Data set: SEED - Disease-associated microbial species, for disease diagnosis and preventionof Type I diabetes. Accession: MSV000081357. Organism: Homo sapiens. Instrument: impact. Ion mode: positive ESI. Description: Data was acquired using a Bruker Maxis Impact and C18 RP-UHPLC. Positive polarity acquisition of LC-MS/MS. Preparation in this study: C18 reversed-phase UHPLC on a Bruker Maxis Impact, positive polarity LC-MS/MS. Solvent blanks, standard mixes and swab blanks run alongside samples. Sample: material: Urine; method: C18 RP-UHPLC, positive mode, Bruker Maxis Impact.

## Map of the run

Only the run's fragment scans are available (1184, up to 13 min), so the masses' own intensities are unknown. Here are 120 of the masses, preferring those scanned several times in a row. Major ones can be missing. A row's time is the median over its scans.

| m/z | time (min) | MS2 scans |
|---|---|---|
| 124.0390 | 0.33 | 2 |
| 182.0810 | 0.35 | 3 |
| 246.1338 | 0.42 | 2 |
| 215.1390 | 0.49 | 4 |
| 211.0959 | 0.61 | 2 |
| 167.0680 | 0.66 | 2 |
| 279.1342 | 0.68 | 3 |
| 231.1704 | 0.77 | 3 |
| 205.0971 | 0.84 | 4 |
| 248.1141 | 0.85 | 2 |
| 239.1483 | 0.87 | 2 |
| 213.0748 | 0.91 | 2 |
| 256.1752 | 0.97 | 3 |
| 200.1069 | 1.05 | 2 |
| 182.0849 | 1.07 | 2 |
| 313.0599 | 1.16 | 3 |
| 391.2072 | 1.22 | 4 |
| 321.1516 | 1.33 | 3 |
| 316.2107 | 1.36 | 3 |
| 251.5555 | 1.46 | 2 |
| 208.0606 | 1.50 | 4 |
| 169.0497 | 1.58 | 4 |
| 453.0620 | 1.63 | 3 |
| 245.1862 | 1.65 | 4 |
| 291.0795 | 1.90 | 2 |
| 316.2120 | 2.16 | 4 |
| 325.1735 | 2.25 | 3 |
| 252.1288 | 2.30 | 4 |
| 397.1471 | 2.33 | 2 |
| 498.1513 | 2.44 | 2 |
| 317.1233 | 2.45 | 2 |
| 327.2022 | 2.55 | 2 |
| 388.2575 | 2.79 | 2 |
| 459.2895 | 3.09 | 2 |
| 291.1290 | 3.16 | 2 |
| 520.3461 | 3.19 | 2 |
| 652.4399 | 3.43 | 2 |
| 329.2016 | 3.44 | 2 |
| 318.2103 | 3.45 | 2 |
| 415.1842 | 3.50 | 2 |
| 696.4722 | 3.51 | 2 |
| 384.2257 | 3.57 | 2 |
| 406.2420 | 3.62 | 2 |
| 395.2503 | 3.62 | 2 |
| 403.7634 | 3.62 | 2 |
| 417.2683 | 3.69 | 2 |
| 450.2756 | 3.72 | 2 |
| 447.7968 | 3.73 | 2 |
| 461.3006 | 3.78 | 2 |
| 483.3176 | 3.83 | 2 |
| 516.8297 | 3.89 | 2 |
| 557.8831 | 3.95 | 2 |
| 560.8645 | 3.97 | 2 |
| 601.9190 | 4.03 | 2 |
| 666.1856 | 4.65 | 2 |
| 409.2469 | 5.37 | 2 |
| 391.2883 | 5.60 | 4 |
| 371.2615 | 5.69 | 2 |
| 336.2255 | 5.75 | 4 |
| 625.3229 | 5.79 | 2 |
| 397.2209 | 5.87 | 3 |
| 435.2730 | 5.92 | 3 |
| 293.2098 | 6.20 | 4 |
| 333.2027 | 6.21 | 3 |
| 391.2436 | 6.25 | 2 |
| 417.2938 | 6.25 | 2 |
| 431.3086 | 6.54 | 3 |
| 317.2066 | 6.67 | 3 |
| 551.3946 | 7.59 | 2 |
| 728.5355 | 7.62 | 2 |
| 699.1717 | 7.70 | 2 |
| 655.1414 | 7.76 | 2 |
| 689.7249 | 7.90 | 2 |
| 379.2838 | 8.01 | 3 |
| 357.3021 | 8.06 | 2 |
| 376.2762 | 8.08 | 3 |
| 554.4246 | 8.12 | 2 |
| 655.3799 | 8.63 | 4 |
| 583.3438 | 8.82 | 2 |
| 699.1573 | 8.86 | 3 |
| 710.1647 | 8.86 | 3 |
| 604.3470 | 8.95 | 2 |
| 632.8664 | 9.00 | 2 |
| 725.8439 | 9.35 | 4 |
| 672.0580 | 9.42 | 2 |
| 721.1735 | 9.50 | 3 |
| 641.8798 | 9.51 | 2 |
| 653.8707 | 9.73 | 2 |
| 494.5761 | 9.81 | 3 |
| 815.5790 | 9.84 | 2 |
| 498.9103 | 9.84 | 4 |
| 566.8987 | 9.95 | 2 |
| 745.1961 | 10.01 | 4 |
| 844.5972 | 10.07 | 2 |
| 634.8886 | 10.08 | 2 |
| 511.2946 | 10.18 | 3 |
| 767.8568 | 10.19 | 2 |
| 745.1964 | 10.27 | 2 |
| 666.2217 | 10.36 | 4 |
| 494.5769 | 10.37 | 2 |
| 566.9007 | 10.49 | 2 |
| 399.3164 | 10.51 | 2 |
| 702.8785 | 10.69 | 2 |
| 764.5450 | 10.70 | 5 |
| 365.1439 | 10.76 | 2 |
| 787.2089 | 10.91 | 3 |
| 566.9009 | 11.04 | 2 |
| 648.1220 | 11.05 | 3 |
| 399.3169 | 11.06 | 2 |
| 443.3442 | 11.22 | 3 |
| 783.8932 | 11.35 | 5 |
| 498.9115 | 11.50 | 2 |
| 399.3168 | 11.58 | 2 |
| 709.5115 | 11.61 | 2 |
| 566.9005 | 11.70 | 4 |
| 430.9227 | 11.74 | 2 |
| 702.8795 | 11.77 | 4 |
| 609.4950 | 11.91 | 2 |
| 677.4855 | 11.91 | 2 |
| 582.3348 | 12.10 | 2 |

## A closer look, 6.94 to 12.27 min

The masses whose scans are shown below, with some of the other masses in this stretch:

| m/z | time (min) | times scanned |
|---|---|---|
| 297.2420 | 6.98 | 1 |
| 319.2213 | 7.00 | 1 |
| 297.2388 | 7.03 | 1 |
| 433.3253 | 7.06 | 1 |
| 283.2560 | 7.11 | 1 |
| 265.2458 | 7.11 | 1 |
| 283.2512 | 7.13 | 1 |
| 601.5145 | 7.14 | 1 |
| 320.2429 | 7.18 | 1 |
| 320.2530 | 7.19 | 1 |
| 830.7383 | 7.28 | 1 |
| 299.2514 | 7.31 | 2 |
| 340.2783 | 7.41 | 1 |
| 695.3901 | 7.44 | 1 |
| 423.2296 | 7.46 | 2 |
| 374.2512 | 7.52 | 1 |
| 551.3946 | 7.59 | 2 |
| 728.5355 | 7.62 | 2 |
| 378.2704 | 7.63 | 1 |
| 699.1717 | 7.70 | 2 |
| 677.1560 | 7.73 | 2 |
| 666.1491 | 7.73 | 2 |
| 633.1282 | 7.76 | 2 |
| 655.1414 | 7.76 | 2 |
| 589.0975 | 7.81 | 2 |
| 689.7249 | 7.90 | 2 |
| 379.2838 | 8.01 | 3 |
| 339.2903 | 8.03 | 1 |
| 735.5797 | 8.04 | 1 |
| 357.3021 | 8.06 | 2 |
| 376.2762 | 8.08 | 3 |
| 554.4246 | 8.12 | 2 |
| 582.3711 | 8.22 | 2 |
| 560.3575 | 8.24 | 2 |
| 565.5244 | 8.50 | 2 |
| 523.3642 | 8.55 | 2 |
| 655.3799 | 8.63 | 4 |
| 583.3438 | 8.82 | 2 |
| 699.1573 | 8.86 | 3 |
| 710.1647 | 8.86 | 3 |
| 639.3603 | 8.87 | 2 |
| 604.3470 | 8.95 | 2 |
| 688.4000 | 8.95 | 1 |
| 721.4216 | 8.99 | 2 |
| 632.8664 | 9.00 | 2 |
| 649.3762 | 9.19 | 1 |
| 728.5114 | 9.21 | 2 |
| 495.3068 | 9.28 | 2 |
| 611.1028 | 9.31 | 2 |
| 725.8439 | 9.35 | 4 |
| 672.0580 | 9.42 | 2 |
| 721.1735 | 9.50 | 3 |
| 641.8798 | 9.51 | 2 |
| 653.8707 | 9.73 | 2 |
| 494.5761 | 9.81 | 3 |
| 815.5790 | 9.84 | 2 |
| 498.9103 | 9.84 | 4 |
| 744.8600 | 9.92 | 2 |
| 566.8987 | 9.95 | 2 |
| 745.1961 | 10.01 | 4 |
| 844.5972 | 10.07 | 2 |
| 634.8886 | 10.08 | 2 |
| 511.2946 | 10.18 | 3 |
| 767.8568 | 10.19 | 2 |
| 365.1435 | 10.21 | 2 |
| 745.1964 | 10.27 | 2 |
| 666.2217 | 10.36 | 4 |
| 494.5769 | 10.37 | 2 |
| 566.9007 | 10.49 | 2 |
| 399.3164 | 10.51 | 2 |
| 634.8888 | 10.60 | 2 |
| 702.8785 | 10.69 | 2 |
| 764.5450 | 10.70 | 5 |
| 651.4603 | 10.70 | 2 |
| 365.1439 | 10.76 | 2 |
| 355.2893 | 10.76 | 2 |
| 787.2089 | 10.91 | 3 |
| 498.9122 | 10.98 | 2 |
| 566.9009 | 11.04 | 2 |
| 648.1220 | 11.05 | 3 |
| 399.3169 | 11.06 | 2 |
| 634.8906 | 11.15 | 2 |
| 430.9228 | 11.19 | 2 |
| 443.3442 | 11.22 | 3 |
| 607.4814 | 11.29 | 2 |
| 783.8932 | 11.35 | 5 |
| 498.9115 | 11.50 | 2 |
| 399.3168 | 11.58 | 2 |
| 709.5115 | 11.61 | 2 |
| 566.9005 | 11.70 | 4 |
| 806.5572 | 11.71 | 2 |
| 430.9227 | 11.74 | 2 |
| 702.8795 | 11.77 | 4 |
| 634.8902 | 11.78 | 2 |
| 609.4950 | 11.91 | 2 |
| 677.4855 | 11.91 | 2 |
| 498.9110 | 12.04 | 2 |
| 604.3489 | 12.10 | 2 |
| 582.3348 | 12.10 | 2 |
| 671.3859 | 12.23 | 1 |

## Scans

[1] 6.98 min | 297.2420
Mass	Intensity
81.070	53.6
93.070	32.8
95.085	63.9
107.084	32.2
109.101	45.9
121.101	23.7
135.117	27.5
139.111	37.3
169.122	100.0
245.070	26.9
Composition C18H33O3+; not identified further.

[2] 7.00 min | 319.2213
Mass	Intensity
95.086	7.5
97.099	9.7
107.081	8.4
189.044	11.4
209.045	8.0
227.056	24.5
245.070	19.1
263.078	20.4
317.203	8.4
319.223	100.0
Ion formula probably C18H32NaO3+. This ion alone may not settle the call.

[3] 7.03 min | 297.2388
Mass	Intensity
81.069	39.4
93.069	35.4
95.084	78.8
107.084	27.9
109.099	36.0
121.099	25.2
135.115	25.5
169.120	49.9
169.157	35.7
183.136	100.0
Fragments: 183.136 C11H19O2+, 169.120 C10H17O2+, 95.084 C7H11+, 81.069 C6H9+. Composition C18H33O3+; not identified further.

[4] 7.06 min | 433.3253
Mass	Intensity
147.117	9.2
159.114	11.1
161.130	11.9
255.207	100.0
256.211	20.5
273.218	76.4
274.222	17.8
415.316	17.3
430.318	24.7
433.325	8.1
Mass differences fit H2O to 415.316. Formula candidates: C22H45N2O6+ 0.29. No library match.

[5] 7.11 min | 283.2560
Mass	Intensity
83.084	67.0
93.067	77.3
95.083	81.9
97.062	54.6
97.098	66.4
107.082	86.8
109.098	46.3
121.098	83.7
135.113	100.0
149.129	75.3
No confident formula. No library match.

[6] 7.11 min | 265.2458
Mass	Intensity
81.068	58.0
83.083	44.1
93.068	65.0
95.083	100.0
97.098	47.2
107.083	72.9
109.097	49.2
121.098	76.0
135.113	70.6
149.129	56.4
No confident formula. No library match.

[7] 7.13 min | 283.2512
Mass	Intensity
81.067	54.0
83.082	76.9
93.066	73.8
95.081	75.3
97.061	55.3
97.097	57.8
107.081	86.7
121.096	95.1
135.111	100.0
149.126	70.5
No confident formula. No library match.

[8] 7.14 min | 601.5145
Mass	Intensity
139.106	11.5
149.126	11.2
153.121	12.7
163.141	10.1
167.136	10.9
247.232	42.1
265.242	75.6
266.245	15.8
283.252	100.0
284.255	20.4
No confident formula. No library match.

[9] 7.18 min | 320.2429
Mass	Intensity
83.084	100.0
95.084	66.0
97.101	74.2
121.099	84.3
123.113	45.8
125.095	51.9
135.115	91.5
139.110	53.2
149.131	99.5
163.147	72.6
Fragments with one fitting formula: 97.101 C7H13+, 83.084 C6H11+. Formula candidates: C16H34NO5+ 0.36. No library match.

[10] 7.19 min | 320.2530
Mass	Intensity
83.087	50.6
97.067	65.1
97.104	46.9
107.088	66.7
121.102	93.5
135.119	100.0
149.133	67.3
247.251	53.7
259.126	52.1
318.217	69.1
Fragments with one fitting formula: 97.067 C6H9O+, 83.087 C6H11+. No confident formula. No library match.

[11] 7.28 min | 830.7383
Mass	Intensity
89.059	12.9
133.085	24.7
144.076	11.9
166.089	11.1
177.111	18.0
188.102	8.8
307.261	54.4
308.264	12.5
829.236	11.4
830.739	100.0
Fragments with one fitting formula: 89.059 C4H9O2+. No confident formula. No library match.

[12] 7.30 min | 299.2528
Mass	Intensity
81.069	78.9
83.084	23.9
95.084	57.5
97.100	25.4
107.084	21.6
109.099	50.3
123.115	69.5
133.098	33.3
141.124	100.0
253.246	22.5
Mass differences fit CH2O2 to 253.246. Fragments with one fitting formula: 97.100 C7H13+, 83.084 C6H11+. No confident formula. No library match.

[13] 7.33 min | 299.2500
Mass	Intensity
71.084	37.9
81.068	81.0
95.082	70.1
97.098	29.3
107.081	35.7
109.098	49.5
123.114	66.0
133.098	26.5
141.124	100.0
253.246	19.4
Mass differences fit CH2O2 to 253.246. Fragments with one fitting formula: 71.084 C5H11+. No confident formula. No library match.

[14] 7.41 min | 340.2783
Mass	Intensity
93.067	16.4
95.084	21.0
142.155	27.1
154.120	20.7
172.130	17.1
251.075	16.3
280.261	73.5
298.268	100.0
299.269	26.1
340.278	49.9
Mass differences fit C2H2O to 298.268. No confident formula. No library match.

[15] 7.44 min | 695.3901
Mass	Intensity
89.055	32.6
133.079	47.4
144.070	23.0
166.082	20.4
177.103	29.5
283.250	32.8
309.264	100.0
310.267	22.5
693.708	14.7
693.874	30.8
No confident formula. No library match.

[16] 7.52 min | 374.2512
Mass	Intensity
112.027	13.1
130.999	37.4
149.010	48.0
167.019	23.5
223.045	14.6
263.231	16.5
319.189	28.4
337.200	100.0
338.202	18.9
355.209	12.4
Ion formula probably C19H36NO6+. The call may need more than this one scan. Some main peaks are unassigned, so the spectrum may be mixed.

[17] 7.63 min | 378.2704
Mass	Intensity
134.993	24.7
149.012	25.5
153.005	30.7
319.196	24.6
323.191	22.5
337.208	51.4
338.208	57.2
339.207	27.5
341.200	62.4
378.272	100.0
Mass differences fit C3H9N to 319.196. No confident formula. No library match.

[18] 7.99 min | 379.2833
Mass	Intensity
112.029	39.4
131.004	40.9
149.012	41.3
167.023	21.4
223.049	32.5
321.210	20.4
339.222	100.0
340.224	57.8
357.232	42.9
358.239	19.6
Composition C21H40NaO4+; not identified further. This ion alone may not settle the call. Some main peaks are unassigned, so the spectrum may be mixed.

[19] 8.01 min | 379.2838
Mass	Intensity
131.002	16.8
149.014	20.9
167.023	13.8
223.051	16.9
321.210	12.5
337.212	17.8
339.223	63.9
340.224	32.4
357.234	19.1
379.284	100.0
Composition C21H40NaO4+; not identified further. This ion alone may not settle the call. Some main peaks are unassigned, so the spectrum may be mixed.

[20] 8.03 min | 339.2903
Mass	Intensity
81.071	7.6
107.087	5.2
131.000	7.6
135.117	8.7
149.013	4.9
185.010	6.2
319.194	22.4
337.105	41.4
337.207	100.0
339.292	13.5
Composition C21H39O3+; not identified further. This ion alone may not settle the call. Some main peaks are unassigned, so the spectrum may be mixed.

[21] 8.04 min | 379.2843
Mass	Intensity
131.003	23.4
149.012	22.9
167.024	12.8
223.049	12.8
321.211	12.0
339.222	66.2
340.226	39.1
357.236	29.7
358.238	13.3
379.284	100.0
Composition C21H40NaO4+; not identified further. This ion alone may not settle the call. Some main peaks are unassigned, so the spectrum may be mixed.

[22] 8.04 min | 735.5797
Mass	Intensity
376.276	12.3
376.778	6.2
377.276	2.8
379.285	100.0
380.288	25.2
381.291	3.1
Probably MG 18:1, C21H40O4, as [2M+Na]+. This ion alone may not settle the call.

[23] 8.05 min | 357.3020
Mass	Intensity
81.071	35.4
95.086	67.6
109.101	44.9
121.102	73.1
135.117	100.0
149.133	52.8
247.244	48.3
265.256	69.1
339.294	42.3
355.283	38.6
Elutes with scan 22, and together they fit one molecule, C21H40O4, as [2M+Na]+ there and [M+H]+ here. Peaks explained: 265.256 C18H33O+, 135.117 C10H15+, 121.102 C9H13+. [M+H]+ of C21H40O4. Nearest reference: MG 18:1; the fit is partial. Double-bond position and branching are not determined. Belongs to monoacylglycerol.

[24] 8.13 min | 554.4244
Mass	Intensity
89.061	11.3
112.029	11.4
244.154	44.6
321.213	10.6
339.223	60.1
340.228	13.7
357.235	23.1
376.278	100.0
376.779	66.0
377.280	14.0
Fragments with one fitting formula: 89.061 C4H9O2+. No confident formula. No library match.

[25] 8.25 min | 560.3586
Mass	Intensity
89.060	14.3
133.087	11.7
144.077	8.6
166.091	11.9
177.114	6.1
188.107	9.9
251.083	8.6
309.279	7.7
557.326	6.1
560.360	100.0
Fragments with one fitting formula: 89.060 C4H9O2+. No confident formula. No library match.

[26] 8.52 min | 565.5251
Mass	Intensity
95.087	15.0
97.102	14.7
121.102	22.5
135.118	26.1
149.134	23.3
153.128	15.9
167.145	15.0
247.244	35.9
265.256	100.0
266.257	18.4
Composition C36H69O4+; not identified further. Class: Fatty Acyls. A better scan would help confirm this.

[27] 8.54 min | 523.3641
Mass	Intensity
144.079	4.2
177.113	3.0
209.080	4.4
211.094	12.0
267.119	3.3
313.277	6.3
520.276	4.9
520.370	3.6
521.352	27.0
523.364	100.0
Ion formula probably C28H52NaO7+.

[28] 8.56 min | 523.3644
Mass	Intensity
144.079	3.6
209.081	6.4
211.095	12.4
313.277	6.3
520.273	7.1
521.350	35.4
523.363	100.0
Ion formula probably C28H52NaO7+.

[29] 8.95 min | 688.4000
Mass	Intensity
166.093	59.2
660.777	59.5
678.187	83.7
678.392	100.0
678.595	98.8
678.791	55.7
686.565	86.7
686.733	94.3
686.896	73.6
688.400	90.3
No confident formula. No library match.

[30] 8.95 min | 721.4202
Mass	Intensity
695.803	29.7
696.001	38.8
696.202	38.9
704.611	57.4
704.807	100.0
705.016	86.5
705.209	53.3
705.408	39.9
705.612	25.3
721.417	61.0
Ion formula probably C36H68KNaO8P+. This ion alone may not settle the call. Some main peaks are unassigned, so the spectrum may be mixed.

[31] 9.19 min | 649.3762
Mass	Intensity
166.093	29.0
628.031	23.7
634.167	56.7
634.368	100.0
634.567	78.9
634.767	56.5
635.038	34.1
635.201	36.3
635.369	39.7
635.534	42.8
No confident formula. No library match.

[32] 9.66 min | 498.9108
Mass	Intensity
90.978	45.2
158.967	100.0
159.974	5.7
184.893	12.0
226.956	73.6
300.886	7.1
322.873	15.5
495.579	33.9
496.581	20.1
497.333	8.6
Reads as inorganic or metal-containing ion.

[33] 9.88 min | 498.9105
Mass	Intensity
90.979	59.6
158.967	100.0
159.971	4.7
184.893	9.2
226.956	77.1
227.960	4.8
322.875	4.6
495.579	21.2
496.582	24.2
Reads as inorganic or metal-containing ion.

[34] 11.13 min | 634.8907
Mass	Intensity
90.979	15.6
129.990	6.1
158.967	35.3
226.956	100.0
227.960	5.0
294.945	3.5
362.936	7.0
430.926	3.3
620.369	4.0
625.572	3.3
Reads as inorganic or metal-containing ion.

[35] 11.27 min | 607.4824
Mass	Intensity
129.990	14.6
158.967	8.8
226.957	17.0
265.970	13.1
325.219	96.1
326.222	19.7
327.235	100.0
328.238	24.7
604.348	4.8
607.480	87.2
Formula candidates: C33H67O9+ 0.09. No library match.

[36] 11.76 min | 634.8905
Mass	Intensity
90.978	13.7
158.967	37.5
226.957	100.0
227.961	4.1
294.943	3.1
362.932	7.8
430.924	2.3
Reads as inorganic or metal-containing ion.

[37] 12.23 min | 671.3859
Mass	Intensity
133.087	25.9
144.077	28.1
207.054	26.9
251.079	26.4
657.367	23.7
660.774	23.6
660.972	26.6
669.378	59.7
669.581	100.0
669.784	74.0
No confident formula. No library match.

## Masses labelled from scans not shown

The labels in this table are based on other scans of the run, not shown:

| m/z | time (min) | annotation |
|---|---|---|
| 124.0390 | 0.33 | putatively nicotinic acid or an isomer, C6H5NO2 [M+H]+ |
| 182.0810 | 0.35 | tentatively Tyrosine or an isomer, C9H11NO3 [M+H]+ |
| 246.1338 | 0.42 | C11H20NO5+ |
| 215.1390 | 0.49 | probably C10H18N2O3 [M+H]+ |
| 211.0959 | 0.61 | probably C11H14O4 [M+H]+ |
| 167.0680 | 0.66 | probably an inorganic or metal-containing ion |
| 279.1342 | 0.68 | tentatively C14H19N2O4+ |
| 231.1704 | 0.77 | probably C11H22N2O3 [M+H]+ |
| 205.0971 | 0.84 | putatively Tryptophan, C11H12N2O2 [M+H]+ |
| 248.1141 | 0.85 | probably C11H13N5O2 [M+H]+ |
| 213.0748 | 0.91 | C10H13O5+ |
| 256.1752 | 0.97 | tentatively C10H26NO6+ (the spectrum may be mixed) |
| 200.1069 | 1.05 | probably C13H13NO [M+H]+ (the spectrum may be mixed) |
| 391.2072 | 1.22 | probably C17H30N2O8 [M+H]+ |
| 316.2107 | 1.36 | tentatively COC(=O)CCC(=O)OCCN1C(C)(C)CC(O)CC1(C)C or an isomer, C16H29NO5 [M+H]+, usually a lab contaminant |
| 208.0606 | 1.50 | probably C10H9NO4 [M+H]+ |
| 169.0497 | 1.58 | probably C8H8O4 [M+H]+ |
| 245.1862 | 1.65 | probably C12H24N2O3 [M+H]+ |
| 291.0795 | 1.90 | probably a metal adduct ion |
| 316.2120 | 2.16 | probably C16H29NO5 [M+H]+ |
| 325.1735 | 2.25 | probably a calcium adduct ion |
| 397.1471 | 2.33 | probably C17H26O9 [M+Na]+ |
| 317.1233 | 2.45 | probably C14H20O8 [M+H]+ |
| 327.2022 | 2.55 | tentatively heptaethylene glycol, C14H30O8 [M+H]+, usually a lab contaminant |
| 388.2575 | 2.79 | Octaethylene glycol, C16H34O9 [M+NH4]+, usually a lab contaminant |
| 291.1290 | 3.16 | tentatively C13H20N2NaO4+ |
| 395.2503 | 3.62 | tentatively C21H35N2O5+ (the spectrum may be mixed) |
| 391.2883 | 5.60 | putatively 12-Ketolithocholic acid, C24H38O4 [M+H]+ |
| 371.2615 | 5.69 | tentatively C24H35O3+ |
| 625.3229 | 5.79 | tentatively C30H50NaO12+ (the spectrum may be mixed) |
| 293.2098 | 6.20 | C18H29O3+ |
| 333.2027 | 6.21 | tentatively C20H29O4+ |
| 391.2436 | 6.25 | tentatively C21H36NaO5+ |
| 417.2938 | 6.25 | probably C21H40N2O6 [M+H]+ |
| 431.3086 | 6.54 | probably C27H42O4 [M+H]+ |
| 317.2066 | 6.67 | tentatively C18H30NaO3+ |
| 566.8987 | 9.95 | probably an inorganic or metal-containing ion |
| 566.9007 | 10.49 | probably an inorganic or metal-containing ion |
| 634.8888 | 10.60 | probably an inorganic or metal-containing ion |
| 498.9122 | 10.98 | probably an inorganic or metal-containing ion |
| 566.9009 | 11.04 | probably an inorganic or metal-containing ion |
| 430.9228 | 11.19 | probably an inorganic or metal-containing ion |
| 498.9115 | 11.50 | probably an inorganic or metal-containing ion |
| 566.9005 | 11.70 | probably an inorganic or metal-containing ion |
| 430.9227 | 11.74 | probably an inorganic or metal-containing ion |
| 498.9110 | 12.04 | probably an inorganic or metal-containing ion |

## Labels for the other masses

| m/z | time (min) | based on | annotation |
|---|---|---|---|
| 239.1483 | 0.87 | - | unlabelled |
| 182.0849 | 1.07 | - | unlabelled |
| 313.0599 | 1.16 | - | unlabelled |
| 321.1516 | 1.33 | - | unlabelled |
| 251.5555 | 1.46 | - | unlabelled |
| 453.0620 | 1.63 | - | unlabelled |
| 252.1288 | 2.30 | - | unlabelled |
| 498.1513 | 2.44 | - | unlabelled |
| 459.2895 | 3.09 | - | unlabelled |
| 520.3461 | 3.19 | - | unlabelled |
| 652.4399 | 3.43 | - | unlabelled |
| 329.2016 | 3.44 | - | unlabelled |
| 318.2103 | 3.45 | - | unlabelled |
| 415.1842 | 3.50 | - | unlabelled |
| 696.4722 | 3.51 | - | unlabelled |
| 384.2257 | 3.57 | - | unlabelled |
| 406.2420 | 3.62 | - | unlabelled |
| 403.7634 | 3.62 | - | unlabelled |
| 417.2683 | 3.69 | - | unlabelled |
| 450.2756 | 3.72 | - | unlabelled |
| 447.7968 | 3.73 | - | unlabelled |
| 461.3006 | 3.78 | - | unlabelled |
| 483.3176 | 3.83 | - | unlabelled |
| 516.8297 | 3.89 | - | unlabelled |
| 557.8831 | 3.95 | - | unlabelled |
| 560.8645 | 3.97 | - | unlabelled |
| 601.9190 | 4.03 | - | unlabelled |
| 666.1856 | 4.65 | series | likely a PEG-type polymer or detergent, one of a series 44.026 Da apart in neutral mass |
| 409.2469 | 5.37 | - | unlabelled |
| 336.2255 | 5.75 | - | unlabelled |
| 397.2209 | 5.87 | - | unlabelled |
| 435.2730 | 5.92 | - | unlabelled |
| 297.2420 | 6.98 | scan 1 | C18H33O3+ |
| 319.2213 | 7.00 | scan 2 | tentatively C18H32NaO3+ |
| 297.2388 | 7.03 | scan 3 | C18H33O3+ |
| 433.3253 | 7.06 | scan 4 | unlabelled |
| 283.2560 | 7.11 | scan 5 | unlabelled |
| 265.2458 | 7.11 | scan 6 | unlabelled |
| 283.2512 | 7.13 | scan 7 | unlabelled |
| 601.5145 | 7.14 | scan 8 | unlabelled |
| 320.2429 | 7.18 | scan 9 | unlabelled |
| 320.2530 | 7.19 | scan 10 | unlabelled |
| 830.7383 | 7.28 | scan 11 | unlabelled |
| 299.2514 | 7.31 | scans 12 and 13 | unlabelled |
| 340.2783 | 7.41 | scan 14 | unlabelled |
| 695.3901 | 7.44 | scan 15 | unlabelled |
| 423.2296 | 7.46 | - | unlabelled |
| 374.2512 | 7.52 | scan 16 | tentatively C19H36NO6+ (the spectrum may be mixed) |
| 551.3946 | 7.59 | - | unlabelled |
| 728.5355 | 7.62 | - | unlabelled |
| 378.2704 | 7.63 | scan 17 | unlabelled |
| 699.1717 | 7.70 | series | likely a PEG-type polymer or detergent, one of a series 44.026 Da apart in neutral mass |
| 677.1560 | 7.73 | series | likely a PEG-type polymer or detergent, one of a series 44.026 Da apart in neutral mass |
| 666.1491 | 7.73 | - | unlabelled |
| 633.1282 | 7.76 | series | likely a PEG-type polymer or detergent, one of a series 44.026 Da apart in neutral mass |
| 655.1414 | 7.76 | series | likely a PEG-type polymer or detergent, one of a series 44.026 Da apart in neutral mass |
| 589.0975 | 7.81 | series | likely a PEG-type polymer or detergent, one of a series 44.026 Da apart in neutral mass |
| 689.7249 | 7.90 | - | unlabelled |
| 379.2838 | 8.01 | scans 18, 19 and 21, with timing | probably [M+Na]+ of the molecule that gives 735.5797 (likely MG 18:1) |
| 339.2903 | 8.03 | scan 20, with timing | probably [M+H-H2O]+ of the molecule that gives 735.5797 (likely MG 18:1) |
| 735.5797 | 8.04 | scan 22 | likely MG 18:1, C21H40O4 [2M+Na]+ |
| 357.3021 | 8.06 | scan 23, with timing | probably [M+H]+ of the molecule that gives 735.5797 (likely MG 18:1) |
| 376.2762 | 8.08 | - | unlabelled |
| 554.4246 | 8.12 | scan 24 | unlabelled |
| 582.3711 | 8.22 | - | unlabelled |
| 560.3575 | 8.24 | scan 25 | unlabelled |
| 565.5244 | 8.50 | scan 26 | probably C36H69O4+ |
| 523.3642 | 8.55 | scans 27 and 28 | tentatively C28H52NaO7+ |
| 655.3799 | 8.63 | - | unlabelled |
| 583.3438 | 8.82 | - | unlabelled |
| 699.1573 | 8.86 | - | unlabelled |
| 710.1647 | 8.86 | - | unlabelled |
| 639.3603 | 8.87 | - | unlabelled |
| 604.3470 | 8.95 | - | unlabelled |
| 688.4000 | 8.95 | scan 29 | unlabelled |
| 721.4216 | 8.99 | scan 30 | tentatively C36H68KNaO8P+ (the spectrum may be mixed) |
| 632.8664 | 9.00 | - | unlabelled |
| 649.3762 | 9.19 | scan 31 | unlabelled |
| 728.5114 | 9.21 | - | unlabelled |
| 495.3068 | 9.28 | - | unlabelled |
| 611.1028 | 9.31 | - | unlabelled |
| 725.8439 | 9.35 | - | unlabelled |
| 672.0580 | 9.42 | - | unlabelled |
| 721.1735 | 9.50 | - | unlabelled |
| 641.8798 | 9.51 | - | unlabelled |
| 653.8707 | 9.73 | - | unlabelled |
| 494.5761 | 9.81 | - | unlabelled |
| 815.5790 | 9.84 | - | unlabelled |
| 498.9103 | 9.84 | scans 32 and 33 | probably an inorganic or metal-containing ion |
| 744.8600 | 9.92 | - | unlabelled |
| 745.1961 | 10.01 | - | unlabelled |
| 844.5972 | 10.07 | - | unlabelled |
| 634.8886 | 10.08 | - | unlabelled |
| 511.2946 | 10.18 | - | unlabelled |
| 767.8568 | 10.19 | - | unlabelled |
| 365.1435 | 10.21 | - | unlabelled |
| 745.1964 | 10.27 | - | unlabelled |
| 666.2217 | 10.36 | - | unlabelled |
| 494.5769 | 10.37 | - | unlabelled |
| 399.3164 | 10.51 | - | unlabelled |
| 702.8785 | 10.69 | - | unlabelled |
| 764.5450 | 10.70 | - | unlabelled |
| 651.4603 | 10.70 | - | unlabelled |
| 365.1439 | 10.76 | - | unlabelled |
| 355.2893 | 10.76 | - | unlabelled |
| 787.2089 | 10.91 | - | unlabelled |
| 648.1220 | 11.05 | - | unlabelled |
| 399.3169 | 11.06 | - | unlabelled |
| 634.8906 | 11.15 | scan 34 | probably an inorganic or metal-containing ion |
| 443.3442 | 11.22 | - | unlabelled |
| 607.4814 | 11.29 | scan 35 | unlabelled |
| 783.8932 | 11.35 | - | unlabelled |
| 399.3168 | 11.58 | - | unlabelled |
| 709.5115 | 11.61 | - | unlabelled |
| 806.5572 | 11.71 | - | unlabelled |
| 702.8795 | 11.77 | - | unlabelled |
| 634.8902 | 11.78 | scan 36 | probably an inorganic or metal-containing ion |
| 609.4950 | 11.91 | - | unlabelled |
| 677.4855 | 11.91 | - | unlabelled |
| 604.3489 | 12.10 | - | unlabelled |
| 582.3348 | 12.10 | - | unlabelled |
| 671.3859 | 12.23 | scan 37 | unlabelled |

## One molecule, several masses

- At 8.04 min, 4 masses probably come from one molecule, likely MG 18:1 (C21H40O4): 735.5797 [2M+Na]+, 357.3021 [M+H]+, 379.2838 [M+Na]+ and 339.2903 [M+H-H2O]+.